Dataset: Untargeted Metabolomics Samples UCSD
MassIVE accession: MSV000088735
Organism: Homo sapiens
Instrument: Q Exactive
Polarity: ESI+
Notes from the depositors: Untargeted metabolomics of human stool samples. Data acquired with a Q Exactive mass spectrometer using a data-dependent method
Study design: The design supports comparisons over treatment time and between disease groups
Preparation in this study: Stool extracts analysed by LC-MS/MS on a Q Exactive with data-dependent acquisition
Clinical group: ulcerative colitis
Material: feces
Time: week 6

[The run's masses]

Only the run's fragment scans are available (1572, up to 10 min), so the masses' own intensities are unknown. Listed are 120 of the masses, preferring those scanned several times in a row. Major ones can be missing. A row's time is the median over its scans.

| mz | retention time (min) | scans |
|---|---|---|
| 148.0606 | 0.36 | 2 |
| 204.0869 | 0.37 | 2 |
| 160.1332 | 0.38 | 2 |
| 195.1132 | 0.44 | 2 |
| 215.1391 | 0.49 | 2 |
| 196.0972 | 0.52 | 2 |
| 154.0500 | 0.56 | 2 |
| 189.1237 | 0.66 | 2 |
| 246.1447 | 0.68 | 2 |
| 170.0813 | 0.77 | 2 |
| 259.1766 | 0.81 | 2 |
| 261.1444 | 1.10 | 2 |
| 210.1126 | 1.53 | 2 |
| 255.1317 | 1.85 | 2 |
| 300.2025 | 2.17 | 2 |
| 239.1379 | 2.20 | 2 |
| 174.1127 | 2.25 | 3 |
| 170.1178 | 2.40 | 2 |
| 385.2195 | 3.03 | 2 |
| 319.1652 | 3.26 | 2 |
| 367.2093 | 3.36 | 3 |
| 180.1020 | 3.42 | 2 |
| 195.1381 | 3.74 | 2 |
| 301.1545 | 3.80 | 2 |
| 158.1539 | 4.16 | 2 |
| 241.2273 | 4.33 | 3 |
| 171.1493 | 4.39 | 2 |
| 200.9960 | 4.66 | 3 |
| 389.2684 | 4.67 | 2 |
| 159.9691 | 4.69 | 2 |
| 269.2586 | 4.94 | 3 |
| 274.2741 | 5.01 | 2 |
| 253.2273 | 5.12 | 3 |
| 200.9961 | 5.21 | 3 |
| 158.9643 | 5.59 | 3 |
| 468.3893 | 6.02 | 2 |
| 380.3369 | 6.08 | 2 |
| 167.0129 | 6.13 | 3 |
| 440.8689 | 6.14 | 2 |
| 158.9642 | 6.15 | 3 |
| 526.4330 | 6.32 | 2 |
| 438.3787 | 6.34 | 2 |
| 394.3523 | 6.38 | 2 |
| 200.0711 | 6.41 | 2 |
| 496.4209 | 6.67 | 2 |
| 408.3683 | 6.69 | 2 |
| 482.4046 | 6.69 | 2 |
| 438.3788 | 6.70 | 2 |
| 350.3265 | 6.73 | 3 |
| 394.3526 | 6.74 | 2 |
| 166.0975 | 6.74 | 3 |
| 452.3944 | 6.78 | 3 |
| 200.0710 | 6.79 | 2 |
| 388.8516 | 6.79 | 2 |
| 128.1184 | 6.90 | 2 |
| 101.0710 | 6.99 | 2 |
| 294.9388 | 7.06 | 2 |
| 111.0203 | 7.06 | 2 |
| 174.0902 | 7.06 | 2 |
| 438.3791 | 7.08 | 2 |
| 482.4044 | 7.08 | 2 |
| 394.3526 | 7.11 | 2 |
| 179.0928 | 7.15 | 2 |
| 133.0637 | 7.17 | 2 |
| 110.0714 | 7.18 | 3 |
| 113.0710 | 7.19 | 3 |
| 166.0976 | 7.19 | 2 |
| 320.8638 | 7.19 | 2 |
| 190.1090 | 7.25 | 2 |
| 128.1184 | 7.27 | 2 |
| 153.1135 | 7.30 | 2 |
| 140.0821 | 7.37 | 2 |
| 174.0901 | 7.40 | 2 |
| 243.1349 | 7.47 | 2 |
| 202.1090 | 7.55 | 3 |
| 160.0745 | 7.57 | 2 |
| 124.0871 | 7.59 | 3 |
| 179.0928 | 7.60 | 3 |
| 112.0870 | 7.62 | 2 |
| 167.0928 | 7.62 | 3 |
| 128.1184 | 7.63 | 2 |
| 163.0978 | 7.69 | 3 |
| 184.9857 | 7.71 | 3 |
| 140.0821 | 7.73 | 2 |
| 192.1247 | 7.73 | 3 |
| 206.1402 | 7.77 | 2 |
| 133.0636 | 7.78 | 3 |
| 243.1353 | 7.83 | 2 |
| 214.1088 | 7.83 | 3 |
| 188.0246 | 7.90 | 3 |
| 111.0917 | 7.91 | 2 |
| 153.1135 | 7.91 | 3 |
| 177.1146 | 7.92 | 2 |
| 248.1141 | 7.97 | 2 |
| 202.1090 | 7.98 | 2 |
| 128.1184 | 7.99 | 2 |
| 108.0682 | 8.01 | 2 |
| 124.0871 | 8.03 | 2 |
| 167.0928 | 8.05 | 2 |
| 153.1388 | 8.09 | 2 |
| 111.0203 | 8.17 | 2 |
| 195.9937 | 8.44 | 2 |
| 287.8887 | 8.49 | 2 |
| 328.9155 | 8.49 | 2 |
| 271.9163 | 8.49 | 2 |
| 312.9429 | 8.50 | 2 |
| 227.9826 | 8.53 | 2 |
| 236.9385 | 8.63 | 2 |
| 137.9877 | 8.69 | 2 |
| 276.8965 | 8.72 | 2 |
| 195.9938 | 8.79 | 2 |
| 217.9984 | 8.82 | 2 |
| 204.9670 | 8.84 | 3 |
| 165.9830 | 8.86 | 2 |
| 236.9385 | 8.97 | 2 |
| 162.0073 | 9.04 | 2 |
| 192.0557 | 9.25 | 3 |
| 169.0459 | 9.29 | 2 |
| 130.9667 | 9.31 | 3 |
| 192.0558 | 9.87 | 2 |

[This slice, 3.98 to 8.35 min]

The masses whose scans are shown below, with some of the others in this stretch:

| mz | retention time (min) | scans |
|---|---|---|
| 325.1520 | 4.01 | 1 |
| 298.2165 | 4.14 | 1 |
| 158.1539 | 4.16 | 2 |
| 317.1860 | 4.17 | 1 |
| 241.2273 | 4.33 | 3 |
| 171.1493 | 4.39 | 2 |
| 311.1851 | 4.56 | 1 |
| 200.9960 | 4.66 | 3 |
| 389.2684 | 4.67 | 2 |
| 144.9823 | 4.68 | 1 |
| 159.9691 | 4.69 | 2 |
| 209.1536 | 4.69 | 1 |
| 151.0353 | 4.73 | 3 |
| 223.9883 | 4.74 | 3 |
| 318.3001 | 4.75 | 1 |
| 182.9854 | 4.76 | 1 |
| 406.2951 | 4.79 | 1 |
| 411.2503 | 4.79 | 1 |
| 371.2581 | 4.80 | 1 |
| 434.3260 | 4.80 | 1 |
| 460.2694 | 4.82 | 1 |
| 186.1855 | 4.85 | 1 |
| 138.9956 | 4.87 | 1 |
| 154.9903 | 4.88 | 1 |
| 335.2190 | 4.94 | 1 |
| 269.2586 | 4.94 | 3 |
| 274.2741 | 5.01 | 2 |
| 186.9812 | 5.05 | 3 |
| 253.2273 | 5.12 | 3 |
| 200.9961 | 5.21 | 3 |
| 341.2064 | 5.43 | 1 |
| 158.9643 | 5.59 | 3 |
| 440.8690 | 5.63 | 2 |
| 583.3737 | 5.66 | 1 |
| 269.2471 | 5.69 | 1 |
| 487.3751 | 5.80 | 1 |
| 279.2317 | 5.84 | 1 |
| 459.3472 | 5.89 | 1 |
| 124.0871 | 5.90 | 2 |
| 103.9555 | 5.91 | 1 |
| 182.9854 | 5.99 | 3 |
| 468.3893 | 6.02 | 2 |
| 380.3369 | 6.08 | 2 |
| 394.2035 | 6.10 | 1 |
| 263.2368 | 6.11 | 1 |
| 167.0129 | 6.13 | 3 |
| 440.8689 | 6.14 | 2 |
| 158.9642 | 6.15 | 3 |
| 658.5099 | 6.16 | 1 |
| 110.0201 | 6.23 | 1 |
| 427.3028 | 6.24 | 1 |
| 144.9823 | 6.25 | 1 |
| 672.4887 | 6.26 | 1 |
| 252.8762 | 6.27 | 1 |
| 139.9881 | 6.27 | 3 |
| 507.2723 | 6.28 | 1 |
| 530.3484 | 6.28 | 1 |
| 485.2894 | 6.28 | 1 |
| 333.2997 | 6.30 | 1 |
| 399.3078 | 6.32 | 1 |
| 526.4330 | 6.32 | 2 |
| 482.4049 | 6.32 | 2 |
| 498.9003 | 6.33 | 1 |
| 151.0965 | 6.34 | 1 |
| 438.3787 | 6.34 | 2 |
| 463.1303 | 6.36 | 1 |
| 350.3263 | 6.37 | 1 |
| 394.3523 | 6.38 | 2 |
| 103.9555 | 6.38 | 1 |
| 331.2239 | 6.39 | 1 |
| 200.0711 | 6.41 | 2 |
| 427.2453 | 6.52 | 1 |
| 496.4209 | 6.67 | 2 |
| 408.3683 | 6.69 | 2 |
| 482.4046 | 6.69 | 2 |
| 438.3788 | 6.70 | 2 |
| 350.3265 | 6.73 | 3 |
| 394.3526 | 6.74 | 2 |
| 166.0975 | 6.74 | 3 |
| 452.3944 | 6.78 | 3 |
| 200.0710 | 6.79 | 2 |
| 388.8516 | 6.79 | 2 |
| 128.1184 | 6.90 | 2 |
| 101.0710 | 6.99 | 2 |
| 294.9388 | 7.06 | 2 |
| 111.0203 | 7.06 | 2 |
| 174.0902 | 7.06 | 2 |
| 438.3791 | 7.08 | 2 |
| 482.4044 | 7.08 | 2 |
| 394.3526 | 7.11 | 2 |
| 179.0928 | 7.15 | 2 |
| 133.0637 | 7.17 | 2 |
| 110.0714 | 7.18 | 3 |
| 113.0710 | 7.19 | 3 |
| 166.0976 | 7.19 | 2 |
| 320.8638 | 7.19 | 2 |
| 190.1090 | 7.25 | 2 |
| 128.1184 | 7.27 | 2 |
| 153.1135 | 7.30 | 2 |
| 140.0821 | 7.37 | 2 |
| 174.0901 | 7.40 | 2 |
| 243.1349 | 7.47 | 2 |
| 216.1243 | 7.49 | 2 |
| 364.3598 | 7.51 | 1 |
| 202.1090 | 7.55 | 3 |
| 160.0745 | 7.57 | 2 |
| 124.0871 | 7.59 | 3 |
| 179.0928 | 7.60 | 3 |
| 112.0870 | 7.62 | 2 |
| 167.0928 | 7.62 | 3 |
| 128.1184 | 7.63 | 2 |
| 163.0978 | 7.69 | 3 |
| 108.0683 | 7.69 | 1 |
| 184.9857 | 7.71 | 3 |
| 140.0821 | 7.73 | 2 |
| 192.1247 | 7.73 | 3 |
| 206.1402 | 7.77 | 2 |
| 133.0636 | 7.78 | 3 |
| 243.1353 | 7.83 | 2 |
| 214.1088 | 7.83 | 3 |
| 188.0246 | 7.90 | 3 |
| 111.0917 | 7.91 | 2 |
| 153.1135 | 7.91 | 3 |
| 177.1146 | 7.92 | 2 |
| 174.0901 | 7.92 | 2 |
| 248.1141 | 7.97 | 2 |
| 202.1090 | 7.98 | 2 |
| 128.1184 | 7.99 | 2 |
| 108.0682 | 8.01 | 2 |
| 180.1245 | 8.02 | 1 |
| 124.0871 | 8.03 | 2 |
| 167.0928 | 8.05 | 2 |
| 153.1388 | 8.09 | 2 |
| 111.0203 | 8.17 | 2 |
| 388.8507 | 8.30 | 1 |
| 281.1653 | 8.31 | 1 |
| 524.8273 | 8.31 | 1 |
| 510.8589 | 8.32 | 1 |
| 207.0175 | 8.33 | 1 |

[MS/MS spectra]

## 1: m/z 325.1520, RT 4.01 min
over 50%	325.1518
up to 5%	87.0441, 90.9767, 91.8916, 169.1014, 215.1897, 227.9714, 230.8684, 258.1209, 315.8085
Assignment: The ion is C17H22N2NaO3+. Another ion of the same compound would help confirm this.

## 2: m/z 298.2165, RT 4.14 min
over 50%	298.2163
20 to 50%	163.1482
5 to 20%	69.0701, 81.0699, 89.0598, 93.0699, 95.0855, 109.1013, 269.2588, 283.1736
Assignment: Ion formula probably C20H28NO+. Confidence 0.63.
Annotated peaks:
- 298.2163 C20H28NO+ (precursor)
- 163.1482 C12H19+ (loss of C8H9NO)
- 109.1013 C8H13+ (loss of C12H15NO)
- 95.0855 C7H11+
- 93.0699 C7H9+
- 81.0699 C6H9+
- 69.0701 C5H9+

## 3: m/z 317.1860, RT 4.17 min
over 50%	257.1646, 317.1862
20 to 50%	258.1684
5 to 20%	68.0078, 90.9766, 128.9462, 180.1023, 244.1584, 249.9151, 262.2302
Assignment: Ion formula probably C18H25N2O3+. Confidence 0.65.
Annotated peaks:
- 317.1862 C18H25N2O3+ (precursor)
- 257.1646 C16H21N2O+ (loss of C2H4O2)
- 180.1023 C10H14NO2+ (loss of C8H11NO)

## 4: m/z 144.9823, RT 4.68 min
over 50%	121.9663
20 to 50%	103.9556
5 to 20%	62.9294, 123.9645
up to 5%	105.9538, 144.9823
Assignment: Likely inorganic or metal-containing ion. Confidence 0.80.

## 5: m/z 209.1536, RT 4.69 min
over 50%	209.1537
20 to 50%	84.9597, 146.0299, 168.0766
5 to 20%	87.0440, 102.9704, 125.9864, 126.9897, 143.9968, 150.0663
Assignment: Ion formula probably C13H21O2+. The call may need more than this one scan. Some main peaks are unassigned, so the spectrum may be mixed.

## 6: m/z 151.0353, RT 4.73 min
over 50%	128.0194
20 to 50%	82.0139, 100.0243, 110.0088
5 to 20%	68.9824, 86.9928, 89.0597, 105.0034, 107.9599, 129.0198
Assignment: Reads as magnesium adduct ion (MgC5H7N2O2+). Confidence 0.79.

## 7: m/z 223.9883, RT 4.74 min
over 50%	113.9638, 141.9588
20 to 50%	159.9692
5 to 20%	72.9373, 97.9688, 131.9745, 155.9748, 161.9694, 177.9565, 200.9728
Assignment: Likely inorganic or metal-containing ion. Confidence 0.80.

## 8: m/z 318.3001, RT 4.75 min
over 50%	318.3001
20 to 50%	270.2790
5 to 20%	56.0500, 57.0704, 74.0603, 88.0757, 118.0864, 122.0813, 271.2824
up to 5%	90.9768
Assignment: [M+H]+ of C18H39NO3; a weak lead is N,N-bis(2-hydroxyethyl)tetradecan-1-amine oxide, CCCCCCCCCCCCCC[N+]([O-])(CCO)CCO or something close to it. Confidence 0.69. Class: Organonitrogen compounds.
Annotated peaks:
- 318.3001 C18H40NO3+ (precursor)
- 270.2790 C17H36NO+ (loss of CH4O2)
- 122.0813 C4H12NO3+ (loss of C14H28)
- 118.0864 C5H12NO2+
- 88.0757 C4H10NO+
- 74.0603 C3H8NO+
- 57.0704 C4H9+
- 56.0500 C3H6N+

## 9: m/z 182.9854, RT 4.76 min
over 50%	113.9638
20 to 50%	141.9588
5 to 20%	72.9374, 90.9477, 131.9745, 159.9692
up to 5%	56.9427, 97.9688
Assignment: Likely inorganic or metal-containing ion. Confidence 0.80.

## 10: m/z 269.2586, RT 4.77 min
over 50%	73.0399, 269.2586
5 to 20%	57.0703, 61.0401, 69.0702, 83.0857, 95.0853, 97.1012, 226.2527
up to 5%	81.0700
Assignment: C16H33N2O+; most likely C16H32N2O as [M+H]+. No structure assigned. Confidence 0.80.
Annotated peaks:
- 269.2586 C16H33N2O+ (precursor)
- 226.2527 C15H32N+ (loss of HNCO)
- 97.1012 C7H13+ (loss of C9H20N2O)
- 95.0853 C7H11+ (loss of C9H22N2O)
- 83.0857 C6H11+ (loss of C10H22N2O)
- 81.0700 C6H9+ (loss of C10H24N2O)
- 73.0399 C2H5N2O+ (loss of C14H28)
- 69.0702 C5H9+
- 57.0703 C4H9+

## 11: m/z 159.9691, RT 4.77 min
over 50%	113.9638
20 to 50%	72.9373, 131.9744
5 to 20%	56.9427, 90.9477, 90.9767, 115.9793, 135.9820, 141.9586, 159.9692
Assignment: Likely inorganic or metal-containing ion. Confidence 0.80.

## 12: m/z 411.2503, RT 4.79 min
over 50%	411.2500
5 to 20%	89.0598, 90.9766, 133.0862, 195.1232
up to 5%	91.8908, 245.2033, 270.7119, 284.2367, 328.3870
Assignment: Ion formula probably C24H36NaO4+. This scan alone may not settle the call.

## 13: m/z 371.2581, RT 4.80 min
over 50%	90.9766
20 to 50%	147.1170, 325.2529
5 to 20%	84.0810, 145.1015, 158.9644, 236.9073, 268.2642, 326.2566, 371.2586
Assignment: Ion formula probably C24H35O3+. Some main peaks are unassigned, so the spectrum may be mixed.

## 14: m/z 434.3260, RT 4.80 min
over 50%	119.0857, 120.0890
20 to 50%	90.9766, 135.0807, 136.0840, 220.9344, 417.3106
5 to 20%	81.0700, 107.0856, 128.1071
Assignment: Ion formula probably C26H44NO4+. This scan alone may not settle the call. Some main peaks are unassigned, so the spectrum may be mixed.

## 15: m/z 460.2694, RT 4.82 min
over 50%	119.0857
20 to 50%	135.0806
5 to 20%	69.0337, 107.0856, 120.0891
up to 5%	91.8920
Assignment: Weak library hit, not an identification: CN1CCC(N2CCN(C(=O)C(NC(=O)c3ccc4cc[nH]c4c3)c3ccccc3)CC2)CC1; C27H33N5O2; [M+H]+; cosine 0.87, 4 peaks. Candidate ion formulas, none certain: C26H38NO6+, score 0.58. Under C26H38NO6+: fragments: 135.0806 C9H11O+, 119.0857 C9H11+, 107.0856 C8H11+, 69.0337 C4H5O+.

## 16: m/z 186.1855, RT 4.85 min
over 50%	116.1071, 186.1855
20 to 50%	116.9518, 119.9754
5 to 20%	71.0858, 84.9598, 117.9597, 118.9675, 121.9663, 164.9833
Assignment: C11H24NO+; most likely C11H23NO as [M+H]+. No structure assigned.

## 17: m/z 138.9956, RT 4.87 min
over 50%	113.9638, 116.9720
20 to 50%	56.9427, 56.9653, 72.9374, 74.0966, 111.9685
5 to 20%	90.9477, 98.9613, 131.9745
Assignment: Likely inorganic or metal-containing ion. Confidence 0.80.

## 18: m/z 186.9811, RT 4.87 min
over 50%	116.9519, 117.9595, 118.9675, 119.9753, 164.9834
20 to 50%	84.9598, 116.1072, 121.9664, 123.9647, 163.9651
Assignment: Likely inorganic or metal-containing ion. Confidence 0.80.

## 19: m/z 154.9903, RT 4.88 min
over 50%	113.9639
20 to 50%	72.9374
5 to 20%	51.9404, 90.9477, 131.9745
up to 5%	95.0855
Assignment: Likely inorganic or metal-containing ion. Confidence 0.80.

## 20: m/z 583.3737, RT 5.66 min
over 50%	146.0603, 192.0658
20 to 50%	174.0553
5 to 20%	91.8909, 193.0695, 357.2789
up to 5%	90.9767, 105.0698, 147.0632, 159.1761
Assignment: C34H51N2O6+; most likely C34H47NO6 as [M+NH4]+. No structure assigned. Confidence 0.80. Class: Steroids and steroid derivatives.
Annotated peaks:
- 357.2789 C24H37O2+
- 192.0658 C10H10NO3+
- 174.0553 C10H8NO2+
- 146.0603 C9H8NO+
- 105.0698 C8H9+
Ranked candidates for C34H47NO6 [M+NH4]+:
- CC(CCC(=O)O)C1CCC2C3C(O)CC4CC(OC(=O)CC5C(=O)Nc6ccccc65)CCC4(C)C3CCC12C (in silico) (13%)
- CC(CCC(=O)O)C1CCC2C3CC(O)C4CC(OC(=O)CC5C(=O)Nc6ccccc65)CCC4(C)C3CCC12C (in silico) (7%)
- none of these (80%)

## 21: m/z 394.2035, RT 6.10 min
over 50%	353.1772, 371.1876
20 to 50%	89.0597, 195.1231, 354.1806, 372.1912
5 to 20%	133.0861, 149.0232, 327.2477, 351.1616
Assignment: Low-mass fragments fit 133.0861 C6H13O3+, 89.0597 C4H9O2+.

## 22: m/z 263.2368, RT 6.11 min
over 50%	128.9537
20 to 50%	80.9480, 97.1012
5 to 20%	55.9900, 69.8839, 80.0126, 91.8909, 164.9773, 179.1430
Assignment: The ion is C18H31O+. Another ion of the same compound would help confirm this. Some main peaks are unassigned, so the spectrum may be mixed.

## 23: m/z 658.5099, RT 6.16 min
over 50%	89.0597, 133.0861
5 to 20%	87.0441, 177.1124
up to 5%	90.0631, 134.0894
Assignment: C33H72NO11+; most likely C33H68O11 as [M+NH4]+. No structure assigned. Confidence 0.78. Class: Organooxygen compounds.
Annotated peaks:
- 177.1124 C8H17O4+
- 133.0861 C6H13O3+
- 89.0597 C4H9O2+
- 87.0441 C4H7O2+
Ranked candidates for C33H68O11 [M+NH4]+:
- C13-Alcohol-10-ethoxylate, CCCCCCCCCCCCCOCCOCCOCCOCCOCCOCCOCCOCCOCCOCCO (23%)
- CCCCCCCCCCCC(C)OCCOCCOCCOCCOCCOCCOCCOCCOCCOCCO (20%)
- CC(C)CCCCCCCCCCOCCOCCOCCOCCOCCOCCOCCOCCOCCOCCO (5%)
- none of these (52%)

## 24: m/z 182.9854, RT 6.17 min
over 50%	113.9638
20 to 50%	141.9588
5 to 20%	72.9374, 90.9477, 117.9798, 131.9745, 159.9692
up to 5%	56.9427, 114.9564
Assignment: Likely inorganic or metal-containing ion. Confidence 0.80.

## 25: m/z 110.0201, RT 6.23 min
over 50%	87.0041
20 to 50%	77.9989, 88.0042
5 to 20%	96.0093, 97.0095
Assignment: Likely inorganic or metal-containing ion. This scan alone may not settle the call. Confidence 0.89.

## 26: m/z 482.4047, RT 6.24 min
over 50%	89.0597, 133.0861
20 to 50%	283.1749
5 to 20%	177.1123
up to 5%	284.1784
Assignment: C25H56NO7+; most likely C25H52O7 as [M+NH4]+. No structure assigned. Confidence 0.88. Class: Organooxygen compounds.
Annotated peaks:
- 283.1749 C12H27O7+ (loss of C13H29N)
Ranked candidates for C25H52O7 [M+NH4]+:
- CCCCCCCCCCCCCOCCOCCOCCOCCOCCOCCO (27%)
- CCCCCCCCCCCC(C)OCCOCCOCCOCCOCCOCCO (in silico) (8%)
- none of these (65%)

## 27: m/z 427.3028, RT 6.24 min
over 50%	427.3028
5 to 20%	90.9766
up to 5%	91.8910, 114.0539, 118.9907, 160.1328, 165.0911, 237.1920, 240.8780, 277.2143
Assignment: Ion formula probably C20H39N6O4+.

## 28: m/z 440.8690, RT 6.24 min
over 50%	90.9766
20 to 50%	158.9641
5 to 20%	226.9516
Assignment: Likely inorganic or metal-containing ion. Confidence 0.80.

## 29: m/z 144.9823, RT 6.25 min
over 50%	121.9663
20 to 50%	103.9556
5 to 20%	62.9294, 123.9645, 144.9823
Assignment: Likely inorganic or metal-containing ion. Confidence 0.80.

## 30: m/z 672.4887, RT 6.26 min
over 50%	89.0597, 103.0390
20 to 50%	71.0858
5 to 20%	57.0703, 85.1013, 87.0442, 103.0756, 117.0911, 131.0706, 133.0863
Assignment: [M+NH4]+ of C33H66O12; a weak lead is CCCCCCCCCCCCCOCCOCCOCCOCCOCCOCCOCCOCCOCCOCC(=O)O or something close to it. Confidence 0.51. Class: Carboxylic acids and derivatives.
Annotated peaks:
- 133.0863 C6H13O3+
- 131.0706 C6H11O3+
- 117.0911 C6H13O2+
- 103.0756 C5H11O2+
- 103.0390 C4H7O3+
- 89.0597 C4H9O2+
- 87.0442 C4H7O2+
- 85.1013 C6H13+
- 71.0858 C5H11+
- 57.0703 C4H9+

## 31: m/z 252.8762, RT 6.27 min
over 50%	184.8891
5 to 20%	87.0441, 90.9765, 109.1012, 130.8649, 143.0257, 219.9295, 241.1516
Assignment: Likely inorganic or metal-containing ion. Confidence 0.80.

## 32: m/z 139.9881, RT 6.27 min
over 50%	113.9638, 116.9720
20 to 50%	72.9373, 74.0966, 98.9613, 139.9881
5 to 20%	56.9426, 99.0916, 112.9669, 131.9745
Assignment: Likely inorganic or metal-containing ion. Confidence 0.80.

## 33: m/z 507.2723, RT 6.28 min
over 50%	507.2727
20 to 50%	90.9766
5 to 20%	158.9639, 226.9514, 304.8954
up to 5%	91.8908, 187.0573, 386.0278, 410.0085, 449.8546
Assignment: The ion is C29H40NaO6+. Another ion of the same compound would help confirm this.

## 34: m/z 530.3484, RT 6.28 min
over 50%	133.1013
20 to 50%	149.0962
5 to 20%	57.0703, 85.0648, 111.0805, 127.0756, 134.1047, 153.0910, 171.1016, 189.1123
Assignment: C31H48NO6+; most likely C31H44O6 as [M+NH4]+. No structure assigned. Confidence 0.88. Class: Benzene and substituted derivatives.
Annotated peaks:
- 189.1123 C9H17O4+
- 171.1016 C9H15O3+
- 153.0910 C9H13O2+
- 149.0962 C10H13O+
- 133.1013 C10H13+
- 127.0756 C7H11O2+
- 111.0805 C7H11O+
- 85.0648 C5H9O+
- 57.0703 C4H9+

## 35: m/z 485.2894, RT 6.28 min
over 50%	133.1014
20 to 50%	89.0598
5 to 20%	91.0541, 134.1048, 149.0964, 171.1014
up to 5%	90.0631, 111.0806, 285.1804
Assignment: [M+H]+ of C29H40O6, probably CCCc1ccc(C2OC(C(O)CO)C3OC(c4ccc(CCC)cc4)OC(CCC)C3O2)cc1. Confidence 0.71. Class: Benzene and substituted derivatives.
Annotated peaks:
- 171.1014 C9H15O3+
- 149.0964 C10H13O+
- 133.1014 C10H13+
- 111.0806 C7H11O+
- 91.0541 C7H7+ benzyl/tropylium
Ranked candidates for C29H40O6 [M+H]+:
- CCCc1ccc(C2OC(C(O)CO)C3OC(c4ccc(CCC)cc4)OC(CCC)C3O2)cc1 (71%)
- none of these (29%)

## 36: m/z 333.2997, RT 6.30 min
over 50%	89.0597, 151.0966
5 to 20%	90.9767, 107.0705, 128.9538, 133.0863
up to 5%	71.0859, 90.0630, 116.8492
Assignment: [M+H]+ of C19H40O4; a weak lead is 2-[2-(2-tridecoxyethoxy)ethoxy]ethanol, CCCCCCCCCCCCCOCCOCCOCCO or something close to it. Confidence 0.70. Class: Organooxygen compounds.
Annotated peaks:
- 151.0966 C6H15O4+ (loss of C13H26)
- 107.0705 C4H11O3+
- 71.0859 C5H11+

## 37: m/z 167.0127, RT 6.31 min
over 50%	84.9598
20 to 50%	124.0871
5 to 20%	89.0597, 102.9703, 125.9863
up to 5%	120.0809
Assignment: Reads as calcium adduct ion (CaC5H7N2O2+). Confidence 0.89.

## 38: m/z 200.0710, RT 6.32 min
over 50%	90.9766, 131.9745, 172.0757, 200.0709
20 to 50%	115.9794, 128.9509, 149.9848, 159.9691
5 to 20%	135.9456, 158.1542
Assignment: Ion formula probably C12H10NO2+. The call may need more than this one scan. Some main peaks are unassigned, so the spectrum may be mixed.

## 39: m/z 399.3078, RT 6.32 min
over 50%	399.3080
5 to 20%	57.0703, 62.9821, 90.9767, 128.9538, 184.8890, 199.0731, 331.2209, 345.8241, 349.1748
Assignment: The ion is C21H44NaO5+. Another ion of the same compound would help confirm this.

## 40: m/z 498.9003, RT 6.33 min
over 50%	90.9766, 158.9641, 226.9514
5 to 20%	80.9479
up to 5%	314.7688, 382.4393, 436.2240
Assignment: Likely salt cluster ion. Confidence 0.96.

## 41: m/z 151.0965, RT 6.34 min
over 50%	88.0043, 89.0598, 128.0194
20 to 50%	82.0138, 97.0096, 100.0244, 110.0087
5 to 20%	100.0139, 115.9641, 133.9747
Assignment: The ion is C6H15O4+. Some main peaks are unassigned, so the spectrum may be mixed.

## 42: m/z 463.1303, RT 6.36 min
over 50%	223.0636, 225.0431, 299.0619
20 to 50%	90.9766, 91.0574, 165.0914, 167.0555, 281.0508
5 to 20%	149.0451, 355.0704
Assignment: Low-mass fragments fit 165.0914 C10H13O2+.

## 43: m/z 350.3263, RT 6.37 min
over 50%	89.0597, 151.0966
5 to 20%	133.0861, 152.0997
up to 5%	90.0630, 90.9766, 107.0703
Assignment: Comes out with scan 36, and the two masses fit one molecule, C19H40O4, as [M+H]+ there and [M+NH4]+ here. [M+NH4]+ of C19H40O4; a weak lead is 2-[2-(2-tridecoxyethoxy)ethoxy]ethanol, CCCCCCCCCCCCCOCCOCCOCCO or something close to it. Confidence 0.50. Class: Organooxygen compounds.
Annotated peaks:
- 151.0966 C6H15O4+ (loss of C13H29N)
- 107.0703 C4H11O3+

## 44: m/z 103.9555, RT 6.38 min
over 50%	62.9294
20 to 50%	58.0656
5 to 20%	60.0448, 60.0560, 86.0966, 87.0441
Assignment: Unknown.

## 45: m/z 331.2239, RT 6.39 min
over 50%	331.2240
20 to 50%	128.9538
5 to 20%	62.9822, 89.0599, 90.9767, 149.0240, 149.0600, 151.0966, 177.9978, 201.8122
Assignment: The ion is C19H32NaO3+. Another ion of the same compound would help confirm this.

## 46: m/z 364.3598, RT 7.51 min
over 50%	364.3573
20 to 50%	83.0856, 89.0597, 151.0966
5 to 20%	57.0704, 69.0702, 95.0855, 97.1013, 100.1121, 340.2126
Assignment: Low-mass fragments fit 151.0966 C6H15O4+, 100.1121 C6H14N+, 97.1013 C7H13+, 95.0855 C7H11+, 89.0597 C4H9O2+, 83.0856 C6H11+, 69.0702 C5H9+, 57.0704 C4H9+.

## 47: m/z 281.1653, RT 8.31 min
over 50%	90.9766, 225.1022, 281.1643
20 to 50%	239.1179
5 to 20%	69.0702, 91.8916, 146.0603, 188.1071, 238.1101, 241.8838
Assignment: Likely metal adduct ion. Confidence 0.54.

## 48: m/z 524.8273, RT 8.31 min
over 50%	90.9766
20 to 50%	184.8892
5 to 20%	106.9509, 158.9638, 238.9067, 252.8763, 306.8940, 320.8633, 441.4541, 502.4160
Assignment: Likely inorganic or metal-containing ion. Confidence 0.80.

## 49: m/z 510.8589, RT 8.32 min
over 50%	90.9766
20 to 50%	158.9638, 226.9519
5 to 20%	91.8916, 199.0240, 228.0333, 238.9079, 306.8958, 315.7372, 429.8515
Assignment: Likely inorganic or metal-containing ion. Confidence 0.80.

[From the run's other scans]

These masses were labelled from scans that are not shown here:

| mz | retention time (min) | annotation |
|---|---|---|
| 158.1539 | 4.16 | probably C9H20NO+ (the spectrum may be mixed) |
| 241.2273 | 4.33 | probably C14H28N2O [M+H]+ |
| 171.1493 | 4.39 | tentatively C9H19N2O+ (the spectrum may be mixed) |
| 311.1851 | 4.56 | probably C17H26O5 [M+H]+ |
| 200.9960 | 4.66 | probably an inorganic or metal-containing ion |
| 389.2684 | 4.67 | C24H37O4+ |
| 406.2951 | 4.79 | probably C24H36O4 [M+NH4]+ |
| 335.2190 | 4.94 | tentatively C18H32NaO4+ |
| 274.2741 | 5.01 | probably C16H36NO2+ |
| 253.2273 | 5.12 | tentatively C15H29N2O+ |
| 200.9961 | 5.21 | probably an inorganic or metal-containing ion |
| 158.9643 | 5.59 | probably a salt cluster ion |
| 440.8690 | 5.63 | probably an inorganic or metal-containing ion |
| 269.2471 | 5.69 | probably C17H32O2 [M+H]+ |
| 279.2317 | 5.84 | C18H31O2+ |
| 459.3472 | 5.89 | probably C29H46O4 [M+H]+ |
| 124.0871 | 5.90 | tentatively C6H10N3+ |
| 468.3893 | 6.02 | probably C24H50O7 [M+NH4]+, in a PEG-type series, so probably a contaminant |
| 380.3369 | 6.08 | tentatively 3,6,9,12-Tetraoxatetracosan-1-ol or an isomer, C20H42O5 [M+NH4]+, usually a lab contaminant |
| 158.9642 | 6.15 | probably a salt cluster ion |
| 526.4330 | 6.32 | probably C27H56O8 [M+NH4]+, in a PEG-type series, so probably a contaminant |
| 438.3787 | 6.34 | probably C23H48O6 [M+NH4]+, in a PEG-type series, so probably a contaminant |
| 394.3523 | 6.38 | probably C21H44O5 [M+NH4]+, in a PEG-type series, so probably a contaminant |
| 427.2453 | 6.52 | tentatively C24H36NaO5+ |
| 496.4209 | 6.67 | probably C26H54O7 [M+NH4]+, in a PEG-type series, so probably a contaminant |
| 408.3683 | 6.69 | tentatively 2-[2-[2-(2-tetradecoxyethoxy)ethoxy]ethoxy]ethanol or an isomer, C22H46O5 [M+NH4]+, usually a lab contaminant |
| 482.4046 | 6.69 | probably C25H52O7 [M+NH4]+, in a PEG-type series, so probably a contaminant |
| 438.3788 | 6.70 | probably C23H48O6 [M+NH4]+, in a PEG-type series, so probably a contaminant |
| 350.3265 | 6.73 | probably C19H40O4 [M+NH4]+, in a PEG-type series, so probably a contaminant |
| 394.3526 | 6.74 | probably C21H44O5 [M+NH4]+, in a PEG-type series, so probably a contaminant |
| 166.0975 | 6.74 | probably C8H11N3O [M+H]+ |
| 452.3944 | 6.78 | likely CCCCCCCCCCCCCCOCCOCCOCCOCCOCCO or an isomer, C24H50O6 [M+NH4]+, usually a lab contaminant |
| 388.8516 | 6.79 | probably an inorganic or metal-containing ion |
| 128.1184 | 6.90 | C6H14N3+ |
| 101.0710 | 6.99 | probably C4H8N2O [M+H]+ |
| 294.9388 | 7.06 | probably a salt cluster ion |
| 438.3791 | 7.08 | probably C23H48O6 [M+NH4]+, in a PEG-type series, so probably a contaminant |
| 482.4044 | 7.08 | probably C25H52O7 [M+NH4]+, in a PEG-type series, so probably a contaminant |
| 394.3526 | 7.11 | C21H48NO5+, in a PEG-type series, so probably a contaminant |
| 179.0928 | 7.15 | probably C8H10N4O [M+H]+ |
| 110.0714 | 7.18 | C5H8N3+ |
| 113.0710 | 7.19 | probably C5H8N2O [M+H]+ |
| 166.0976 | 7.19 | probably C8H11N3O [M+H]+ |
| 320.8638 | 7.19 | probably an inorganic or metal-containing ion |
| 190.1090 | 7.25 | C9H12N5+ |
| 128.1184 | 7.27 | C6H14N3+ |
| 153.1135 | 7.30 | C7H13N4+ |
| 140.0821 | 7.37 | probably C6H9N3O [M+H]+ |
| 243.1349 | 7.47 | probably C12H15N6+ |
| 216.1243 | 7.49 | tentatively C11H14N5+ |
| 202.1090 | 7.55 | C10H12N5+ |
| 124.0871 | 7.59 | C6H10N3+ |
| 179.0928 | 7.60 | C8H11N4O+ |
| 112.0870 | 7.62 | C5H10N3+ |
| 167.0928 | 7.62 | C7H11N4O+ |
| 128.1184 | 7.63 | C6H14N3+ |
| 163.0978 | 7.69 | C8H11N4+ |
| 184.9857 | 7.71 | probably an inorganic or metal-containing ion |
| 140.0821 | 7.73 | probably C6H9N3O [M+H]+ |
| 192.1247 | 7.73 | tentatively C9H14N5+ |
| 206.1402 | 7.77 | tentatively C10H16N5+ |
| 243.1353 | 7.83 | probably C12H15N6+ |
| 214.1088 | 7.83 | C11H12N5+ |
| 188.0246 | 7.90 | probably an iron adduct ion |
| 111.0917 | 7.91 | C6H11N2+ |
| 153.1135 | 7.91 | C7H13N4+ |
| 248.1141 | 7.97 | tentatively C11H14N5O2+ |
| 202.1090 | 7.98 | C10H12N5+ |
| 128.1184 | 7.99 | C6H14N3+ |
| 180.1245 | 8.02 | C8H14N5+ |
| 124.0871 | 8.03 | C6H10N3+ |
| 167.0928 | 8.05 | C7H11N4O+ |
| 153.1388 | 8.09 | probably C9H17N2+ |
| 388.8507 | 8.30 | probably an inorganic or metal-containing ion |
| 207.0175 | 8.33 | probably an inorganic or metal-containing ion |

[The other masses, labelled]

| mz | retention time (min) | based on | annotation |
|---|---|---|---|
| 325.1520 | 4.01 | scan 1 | probably C17H22N2NaO3+ |
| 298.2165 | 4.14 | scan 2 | tentatively C20H28NO+ |
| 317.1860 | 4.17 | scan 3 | tentatively C18H25N2O3+ |
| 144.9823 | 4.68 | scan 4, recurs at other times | probably an inorganic or metal-containing ion (perhaps background, or a peak's tail) |
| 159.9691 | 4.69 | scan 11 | probably an inorganic or metal-containing ion |
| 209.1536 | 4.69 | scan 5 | tentatively C13H21O2+ (the spectrum may be mixed) |
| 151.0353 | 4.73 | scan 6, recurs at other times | probably a magnesium adduct ion (perhaps background, or a peak's tail) |
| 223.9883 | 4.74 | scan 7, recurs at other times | probably an inorganic or metal-containing ion (perhaps background, or a peak's tail) |
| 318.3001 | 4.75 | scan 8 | tentatively N,N-bis(2-hydroxyethyl)tetradecan-1-amine oxide or an isomer, C18H39NO3 [M+H]+, usually a lab contaminant |
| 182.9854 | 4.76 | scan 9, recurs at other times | probably an inorganic or metal-containing ion (perhaps background, or a peak's tail) |
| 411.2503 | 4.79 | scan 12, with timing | probably [M+Na]+ of the molecule that gives 406.2951 (C24H36O4) |
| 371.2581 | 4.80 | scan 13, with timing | probably [M+H-H2O]+ of the molecule that gives 406.2951 (C24H36O4) |
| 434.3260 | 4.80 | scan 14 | tentatively C26H44NO4+ (the spectrum may be mixed) |
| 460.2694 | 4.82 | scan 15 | not assigned |
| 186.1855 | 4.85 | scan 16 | probably C11H23NO [M+H]+ |
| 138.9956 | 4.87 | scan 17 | probably an inorganic or metal-containing ion |
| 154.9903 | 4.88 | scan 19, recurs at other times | probably an inorganic or metal-containing ion (perhaps background, or a peak's tail) |
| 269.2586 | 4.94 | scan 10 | probably C16H32N2O [M+H]+ |
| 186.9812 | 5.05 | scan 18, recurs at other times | probably an inorganic or metal-containing ion (perhaps background, or a peak's tail) |
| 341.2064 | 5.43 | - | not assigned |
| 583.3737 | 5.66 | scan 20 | probably C34H47NO6 [M+NH4]+ |
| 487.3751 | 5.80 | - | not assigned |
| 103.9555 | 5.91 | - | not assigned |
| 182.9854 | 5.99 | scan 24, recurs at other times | probably an inorganic or metal-containing ion (perhaps background, or a peak's tail) |
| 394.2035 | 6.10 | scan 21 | not assigned |
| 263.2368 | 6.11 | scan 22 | probably C18H31O+ (the spectrum may be mixed) |
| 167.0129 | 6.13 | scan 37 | probably a calcium adduct ion |
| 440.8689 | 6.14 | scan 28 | probably an inorganic or metal-containing ion |
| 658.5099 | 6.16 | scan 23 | probably C33H68O11 [M+NH4]+ |
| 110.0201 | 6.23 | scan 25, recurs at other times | probably an inorganic or metal-containing ion (perhaps background, or a peak's tail) |
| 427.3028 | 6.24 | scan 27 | tentatively C20H39N6O4+ |
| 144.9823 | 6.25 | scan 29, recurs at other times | probably an inorganic or metal-containing ion (perhaps background, or a peak's tail) |
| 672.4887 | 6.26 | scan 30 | tentatively CCCCCCCCCCCCCOCCOCCOCCOCCOCCOCCOCCOCCOCCOCC(=O)O or an isomer, C33H66O12 [M+NH4]+, usually a lab contaminant |
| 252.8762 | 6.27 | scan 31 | probably an inorganic or metal-containing ion |
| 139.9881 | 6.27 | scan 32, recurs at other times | probably an inorganic or metal-containing ion (perhaps background, or a peak's tail) |
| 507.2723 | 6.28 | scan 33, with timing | probably [M+Na]+ of the molecule that gives 485.2894 (C29H40O6) |
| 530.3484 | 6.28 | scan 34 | probably C31H44O6 [M+NH4]+ |
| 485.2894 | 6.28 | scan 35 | likely CCCc1ccc(C2OC(C(O)CO)C3OC(c4ccc(CCC)cc4)OC(CCC)C3O2)cc1, C29H40O6 [M+H]+ |
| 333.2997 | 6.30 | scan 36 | tentatively 2-[2-(2-tridecoxyethoxy)ethoxy]ethanol or an isomer, C19H40O4 [M+H]+, usually a lab contaminant |
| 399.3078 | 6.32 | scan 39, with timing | probably [M+Na]+ of the molecule that gives 394.3523 (C21H44O5), in a PEG-type series, so probably a contaminant |
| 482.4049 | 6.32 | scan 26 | probably C25H52O7 [M+NH4]+, in a PEG-type series, so probably a contaminant |
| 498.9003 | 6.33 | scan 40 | probably a salt cluster ion |
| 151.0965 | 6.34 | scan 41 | probably C6H15O4+ (the spectrum may be mixed) |
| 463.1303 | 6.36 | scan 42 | not assigned |
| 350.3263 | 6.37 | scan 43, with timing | probably [M+NH4]+ of the molecule that gives 333.2997 (tentatively 2-[2-(2-tridecoxyethoxy)ethoxy]ethanol or an isomer), usually a lab contaminant |
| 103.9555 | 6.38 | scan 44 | not assigned |
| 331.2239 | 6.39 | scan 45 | probably C19H32NaO3+ |
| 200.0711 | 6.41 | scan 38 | tentatively C12H10NO2+ (the spectrum may be mixed) |
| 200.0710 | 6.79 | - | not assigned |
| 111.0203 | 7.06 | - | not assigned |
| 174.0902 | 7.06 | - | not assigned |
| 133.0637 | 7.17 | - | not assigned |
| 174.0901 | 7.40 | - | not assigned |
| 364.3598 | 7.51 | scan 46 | not assigned |
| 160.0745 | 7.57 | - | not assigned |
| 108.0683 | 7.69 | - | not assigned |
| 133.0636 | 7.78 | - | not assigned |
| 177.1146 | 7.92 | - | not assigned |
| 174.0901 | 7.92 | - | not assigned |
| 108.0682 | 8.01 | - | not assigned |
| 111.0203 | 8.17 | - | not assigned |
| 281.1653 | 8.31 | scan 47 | probably a metal adduct ion |
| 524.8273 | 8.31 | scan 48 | probably an inorganic or metal-containing ion |
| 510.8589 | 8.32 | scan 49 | probably an inorganic or metal-containing ion |

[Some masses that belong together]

- At 4.79 min, 3 masses probably come from one molecule, C24H36O4: 406.2951 [M+NH4]+, 411.2503 [M+Na]+ and 371.2581 [M+H-H2O]+.
- At 6.28 min, 2 masses probably come from one molecule, likely CCCc1ccc(C2OC(C(O)CO)C3OC(c4ccc(CCC)cc4)OC(CCC)C3O2)cc1 (C29H40O6): 485.2894 [M+H]+ and 507.2723 [M+Na]+.
- At 6.30 min, 2 masses probably come from one molecule, tentatively 2-[2-(2-tridecoxyethoxy)ethoxy]ethanol or an isomer (C19H40O4), usually a lab contaminant: 333.2997 [M+H]+ and 350.3263 [M+NH4]+.
- At 6.38 min, 2 masses probably come from one molecule, C21H44O5, in a PEG-type series, so probably a contaminant: 394.3523 [M+NH4]+ and 399.3078 [M+Na]+.